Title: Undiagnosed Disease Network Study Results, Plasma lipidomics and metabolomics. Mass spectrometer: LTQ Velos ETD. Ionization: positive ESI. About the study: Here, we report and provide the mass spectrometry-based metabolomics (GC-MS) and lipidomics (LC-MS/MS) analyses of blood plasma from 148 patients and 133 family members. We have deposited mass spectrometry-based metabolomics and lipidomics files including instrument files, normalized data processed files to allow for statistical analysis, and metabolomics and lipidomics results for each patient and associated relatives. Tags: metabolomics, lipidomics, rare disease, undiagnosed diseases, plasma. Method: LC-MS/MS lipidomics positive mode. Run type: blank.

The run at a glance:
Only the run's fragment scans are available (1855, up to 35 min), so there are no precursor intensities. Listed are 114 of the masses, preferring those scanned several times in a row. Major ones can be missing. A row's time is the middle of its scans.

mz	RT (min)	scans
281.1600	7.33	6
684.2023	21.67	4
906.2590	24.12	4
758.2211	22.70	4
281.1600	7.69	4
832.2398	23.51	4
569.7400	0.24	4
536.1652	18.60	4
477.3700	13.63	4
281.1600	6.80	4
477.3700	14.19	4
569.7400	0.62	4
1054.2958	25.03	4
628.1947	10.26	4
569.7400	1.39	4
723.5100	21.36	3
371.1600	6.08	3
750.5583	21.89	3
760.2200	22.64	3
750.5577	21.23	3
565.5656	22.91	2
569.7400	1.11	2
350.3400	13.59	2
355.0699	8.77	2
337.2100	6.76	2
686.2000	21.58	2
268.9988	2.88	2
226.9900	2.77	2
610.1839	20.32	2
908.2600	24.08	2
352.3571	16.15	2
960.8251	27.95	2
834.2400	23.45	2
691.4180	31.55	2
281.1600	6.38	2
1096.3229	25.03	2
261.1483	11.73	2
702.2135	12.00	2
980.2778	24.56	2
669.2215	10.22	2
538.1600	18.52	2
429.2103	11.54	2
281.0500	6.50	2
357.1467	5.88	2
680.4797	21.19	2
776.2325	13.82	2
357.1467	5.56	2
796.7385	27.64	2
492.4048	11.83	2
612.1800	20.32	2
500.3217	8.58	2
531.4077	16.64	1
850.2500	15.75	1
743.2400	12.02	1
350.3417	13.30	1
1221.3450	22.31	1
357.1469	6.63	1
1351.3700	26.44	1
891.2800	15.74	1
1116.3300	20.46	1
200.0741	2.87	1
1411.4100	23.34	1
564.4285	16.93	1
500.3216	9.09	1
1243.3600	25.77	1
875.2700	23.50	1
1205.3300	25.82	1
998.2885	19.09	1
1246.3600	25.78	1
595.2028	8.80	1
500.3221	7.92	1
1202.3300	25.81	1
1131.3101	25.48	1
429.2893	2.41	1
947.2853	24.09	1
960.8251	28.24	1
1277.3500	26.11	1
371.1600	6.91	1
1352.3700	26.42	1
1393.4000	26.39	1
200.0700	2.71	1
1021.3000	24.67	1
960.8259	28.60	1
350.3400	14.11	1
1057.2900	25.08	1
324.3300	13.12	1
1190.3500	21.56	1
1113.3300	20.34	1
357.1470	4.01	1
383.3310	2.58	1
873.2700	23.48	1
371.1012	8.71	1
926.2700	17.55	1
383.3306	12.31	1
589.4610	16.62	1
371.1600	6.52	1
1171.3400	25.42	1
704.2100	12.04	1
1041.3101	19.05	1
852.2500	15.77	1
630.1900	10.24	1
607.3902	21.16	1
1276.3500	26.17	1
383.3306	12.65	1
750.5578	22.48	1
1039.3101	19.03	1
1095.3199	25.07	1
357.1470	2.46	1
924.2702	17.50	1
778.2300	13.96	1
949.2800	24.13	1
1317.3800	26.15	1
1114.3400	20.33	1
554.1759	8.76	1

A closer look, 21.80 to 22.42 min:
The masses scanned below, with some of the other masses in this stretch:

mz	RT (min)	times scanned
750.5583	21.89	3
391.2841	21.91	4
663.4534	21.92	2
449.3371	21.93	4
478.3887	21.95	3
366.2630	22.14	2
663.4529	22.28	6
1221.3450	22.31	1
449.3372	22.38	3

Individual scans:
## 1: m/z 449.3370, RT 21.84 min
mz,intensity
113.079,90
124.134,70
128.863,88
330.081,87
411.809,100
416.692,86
Best ion formula, uncertain: C26H45N2O4+. A better scan would help confirm this.

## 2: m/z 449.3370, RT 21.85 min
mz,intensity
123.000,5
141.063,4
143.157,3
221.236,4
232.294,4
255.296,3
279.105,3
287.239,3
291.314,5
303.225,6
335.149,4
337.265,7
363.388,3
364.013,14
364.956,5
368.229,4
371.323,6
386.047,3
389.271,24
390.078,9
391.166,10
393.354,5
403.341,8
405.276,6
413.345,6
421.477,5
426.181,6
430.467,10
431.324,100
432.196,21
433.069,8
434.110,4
Best ion formula, uncertain: C26H45N2O4+.
Peaks: 431.324 C26H43N2O3+ (loss of H2O); 405.276 C23H37N2O4+ (loss of C3H8); 389.271 C24H37O4+ (loss of C2H8N2); 337.265 C23H33N2+

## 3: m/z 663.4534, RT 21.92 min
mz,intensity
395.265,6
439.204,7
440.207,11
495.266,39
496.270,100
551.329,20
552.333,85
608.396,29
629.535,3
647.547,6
[M+H]+ of C42H63O4P, probably Tris(2,4-di-tert-butylphenyl)phosphate, CC(C)(C)c1ccc(OP(=O)(Oc2ccc(C(C)(C)C)cc2C(C)(C)C)Oc2ccc(C(C)(C)C)cc2C(C)(C)C)c(C(C)(C)C)c1.
Peaks: 608.396 C38H57O4P+•; 552.333 C34H49O4P+•; 551.329 C34H48O4P+ (loss of C8H16); 495.266 C30H40O4P+ (loss of C12H24); 439.204 C26H32O4P+
Possible structures for C42H63O4P [M+H]+ (probability): Tris(2,4-di-tert-butylphenyl)phosphate, CC(C)(C)c1ccc(OP(=O)(Oc2ccc(C(C)(C)C)cc2C(C)(C)C)Oc2ccc(C(C)(C)C)cc2C(C)(C)C)c(C(C)(C)C)c1 (81%); other (19%)

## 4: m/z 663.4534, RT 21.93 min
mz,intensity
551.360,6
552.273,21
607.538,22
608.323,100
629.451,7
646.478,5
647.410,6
Ion formula C42H64O4P+; adduct and structure open. A better scan would help confirm this. Some main peaks are unassigned, so the spectrum may be mixed.

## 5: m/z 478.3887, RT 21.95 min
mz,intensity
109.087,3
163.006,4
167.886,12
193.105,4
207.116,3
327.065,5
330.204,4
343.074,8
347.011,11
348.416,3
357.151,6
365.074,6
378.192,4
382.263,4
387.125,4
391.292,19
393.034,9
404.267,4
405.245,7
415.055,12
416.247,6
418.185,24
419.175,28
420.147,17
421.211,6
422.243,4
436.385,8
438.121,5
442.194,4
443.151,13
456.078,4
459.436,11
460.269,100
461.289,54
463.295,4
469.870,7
Best ion formula, uncertain: C29H52NO4+. Some main peaks are unassigned, so the spectrum may be mixed.

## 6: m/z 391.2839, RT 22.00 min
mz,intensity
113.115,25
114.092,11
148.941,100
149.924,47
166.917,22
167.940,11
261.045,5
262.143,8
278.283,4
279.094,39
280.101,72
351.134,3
Best ion formula, uncertain: C24H39O4+. A better scan would help confirm this. Some main peaks are unassigned, so the spectrum may be mixed.

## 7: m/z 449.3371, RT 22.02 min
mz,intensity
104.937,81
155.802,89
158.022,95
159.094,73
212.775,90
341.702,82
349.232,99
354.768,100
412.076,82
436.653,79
Best ion formula, uncertain: C26H45N2O4+. A better scan would help confirm this.

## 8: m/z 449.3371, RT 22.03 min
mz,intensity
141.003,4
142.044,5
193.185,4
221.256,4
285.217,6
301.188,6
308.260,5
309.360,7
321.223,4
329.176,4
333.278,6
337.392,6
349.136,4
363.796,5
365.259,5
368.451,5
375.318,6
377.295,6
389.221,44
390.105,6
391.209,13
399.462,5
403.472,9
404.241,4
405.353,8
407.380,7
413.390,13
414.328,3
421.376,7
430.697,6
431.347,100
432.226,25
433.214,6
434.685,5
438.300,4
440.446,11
Best ion formula, uncertain: C26H45N2O4+. A better scan would help confirm this. Some main peaks are unassigned, so the spectrum may be mixed.

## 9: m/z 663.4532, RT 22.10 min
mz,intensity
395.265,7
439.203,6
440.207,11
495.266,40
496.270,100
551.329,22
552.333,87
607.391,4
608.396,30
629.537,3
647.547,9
[M+H]+ of C42H63O4P, probably Tris(2,4-di-tert-butylphenyl)phosphate, CC(C)(C)c1ccc(OP(=O)(Oc2ccc(C(C)(C)C)cc2C(C)(C)C)Oc2ccc(C(C)(C)C)cc2C(C)(C)C)c(C(C)(C)C)c1. Class: Organic phosphoric acids and derivatives.
Peaks: 608.396 C38H57O4P+•; 552.333 C34H49O4P+•; 551.329 C34H48O4P+ (loss of C8H16); 495.266 C30H40O4P+ (loss of C12H24); 439.203 C26H32O4P+
Possible structures for C42H63O4P [M+H]+ (probability): Tris(2,4-di-tert-butylphenyl)phosphate, CC(C)(C)c1ccc(OP(=O)(Oc2ccc(C(C)(C)C)cc2C(C)(C)C)Oc2ccc(C(C)(C)C)cc2C(C)(C)C)c(C(C)(C)C)c1 (81%); other (19%)

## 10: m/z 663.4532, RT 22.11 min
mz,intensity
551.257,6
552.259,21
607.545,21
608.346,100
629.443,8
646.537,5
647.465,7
Ion formula C42H64O4P+; adduct and structure open. A better scan would help confirm this. Some main peaks are unassigned, so the spectrum may be mixed.

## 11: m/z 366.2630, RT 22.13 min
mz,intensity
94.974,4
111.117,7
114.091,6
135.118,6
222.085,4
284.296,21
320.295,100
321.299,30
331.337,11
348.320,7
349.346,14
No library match. Formula: undetermined. Low-mass fragments fit 135.118 C10H15+, 111.117 C8H15+.

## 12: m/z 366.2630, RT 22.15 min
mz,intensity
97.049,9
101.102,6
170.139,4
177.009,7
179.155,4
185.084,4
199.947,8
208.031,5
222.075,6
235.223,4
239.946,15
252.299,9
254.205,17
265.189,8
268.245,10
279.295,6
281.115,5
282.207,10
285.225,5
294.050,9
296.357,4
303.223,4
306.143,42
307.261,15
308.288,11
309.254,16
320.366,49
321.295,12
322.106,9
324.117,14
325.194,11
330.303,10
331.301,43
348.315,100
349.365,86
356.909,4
Best ion formula, uncertain: C21H36NO4+. Some main peaks are unassigned, so the spectrum may be mixed.

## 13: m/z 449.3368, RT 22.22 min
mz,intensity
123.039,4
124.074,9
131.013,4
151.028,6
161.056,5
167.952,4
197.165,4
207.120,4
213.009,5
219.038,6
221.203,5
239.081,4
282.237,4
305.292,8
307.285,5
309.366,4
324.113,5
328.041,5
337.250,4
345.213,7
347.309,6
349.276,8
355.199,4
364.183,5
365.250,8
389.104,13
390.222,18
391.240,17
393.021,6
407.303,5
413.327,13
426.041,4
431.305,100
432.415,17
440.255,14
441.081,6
Best ion formula, uncertain: C26H45N2O4+. A better scan would help confirm this.
Peaks: 431.305 C26H41NO4+•; 337.250 C19H33N2O3+ (loss of C7H12O); 197.165 C11H21N2O+; 161.056 C5H9N2O4+; 123.039 C2H7N2O4+

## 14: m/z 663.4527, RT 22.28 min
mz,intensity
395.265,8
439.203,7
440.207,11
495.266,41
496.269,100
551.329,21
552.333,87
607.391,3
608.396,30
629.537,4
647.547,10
[M+H]+ of C42H63O4P, probably Tris(2,4-di-tert-butylphenyl)phosphate, CC(C)(C)c1ccc(OP(=O)(Oc2ccc(C(C)(C)C)cc2C(C)(C)C)Oc2ccc(C(C)(C)C)cc2C(C)(C)C)c(C(C)(C)C)c1. Class: Organic phosphoric acids and derivatives.
Peaks: 608.396 C38H57O4P+•; 552.333 C34H49O4P+•; 551.329 C34H48O4P+ (loss of C8H16); 495.266 C30H40O4P+ (loss of C12H24); 439.203 C26H32O4P+
Possible structures for C42H63O4P [M+H]+ (probability): Tris(2,4-di-tert-butylphenyl)phosphate, CC(C)(C)c1ccc(OP(=O)(Oc2ccc(C(C)(C)C)cc2C(C)(C)C)Oc2ccc(C(C)(C)C)cc2C(C)(C)C)c(C(C)(C)C)c1 (81%); other (19%)

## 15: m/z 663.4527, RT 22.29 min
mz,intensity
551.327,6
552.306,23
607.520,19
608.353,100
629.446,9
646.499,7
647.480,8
Ion formula C42H64O4P+; adduct and structure open. A better scan would help confirm this. Some main peaks are unassigned, so the spectrum may be mixed.

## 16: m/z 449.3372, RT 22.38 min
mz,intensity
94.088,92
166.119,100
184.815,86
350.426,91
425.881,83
Best ion formula, uncertain: C26H45N2O4+. A better scan would help confirm this.

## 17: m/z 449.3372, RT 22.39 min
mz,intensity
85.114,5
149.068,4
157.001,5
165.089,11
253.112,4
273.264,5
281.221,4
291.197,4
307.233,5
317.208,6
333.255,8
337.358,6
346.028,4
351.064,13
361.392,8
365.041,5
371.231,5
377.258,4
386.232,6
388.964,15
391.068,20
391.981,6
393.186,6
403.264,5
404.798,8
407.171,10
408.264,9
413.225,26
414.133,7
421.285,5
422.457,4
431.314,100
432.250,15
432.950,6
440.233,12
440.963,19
Best ion formula, uncertain: C26H45N2O4+. A better scan would help confirm this. Some main peaks are unassigned, so the spectrum may be mixed.

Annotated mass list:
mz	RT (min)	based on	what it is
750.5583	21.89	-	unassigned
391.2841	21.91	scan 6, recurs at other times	tentatively C24H39O4+ (the spectrum may be mixed) (perhaps background, or a peak's tail)
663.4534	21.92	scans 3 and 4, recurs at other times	likely Tris(2,4-di-tert-butylphenyl)phosphate, C42H63O4P [M+H]+, usually a lab contaminant (perhaps background, or a peak's tail)
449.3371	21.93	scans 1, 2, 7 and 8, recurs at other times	tentatively C26H45N2O4+ (perhaps background, or a peak's tail)
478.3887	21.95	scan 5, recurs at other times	tentatively C29H52NO4+ (the spectrum may be mixed) (perhaps background, or a peak's tail)
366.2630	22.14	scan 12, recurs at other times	tentatively C21H36NO4+ (the spectrum may be mixed) (perhaps background, or a peak's tail)
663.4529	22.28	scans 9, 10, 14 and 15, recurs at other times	likely Tris(2,4-di-tert-butylphenyl)phosphate, C42H63O4P [M+H]+, usually a lab contaminant (perhaps background, or a peak's tail)
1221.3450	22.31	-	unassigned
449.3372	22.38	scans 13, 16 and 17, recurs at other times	tentatively C26H45N2O4+ (perhaps background, or a peak's tail)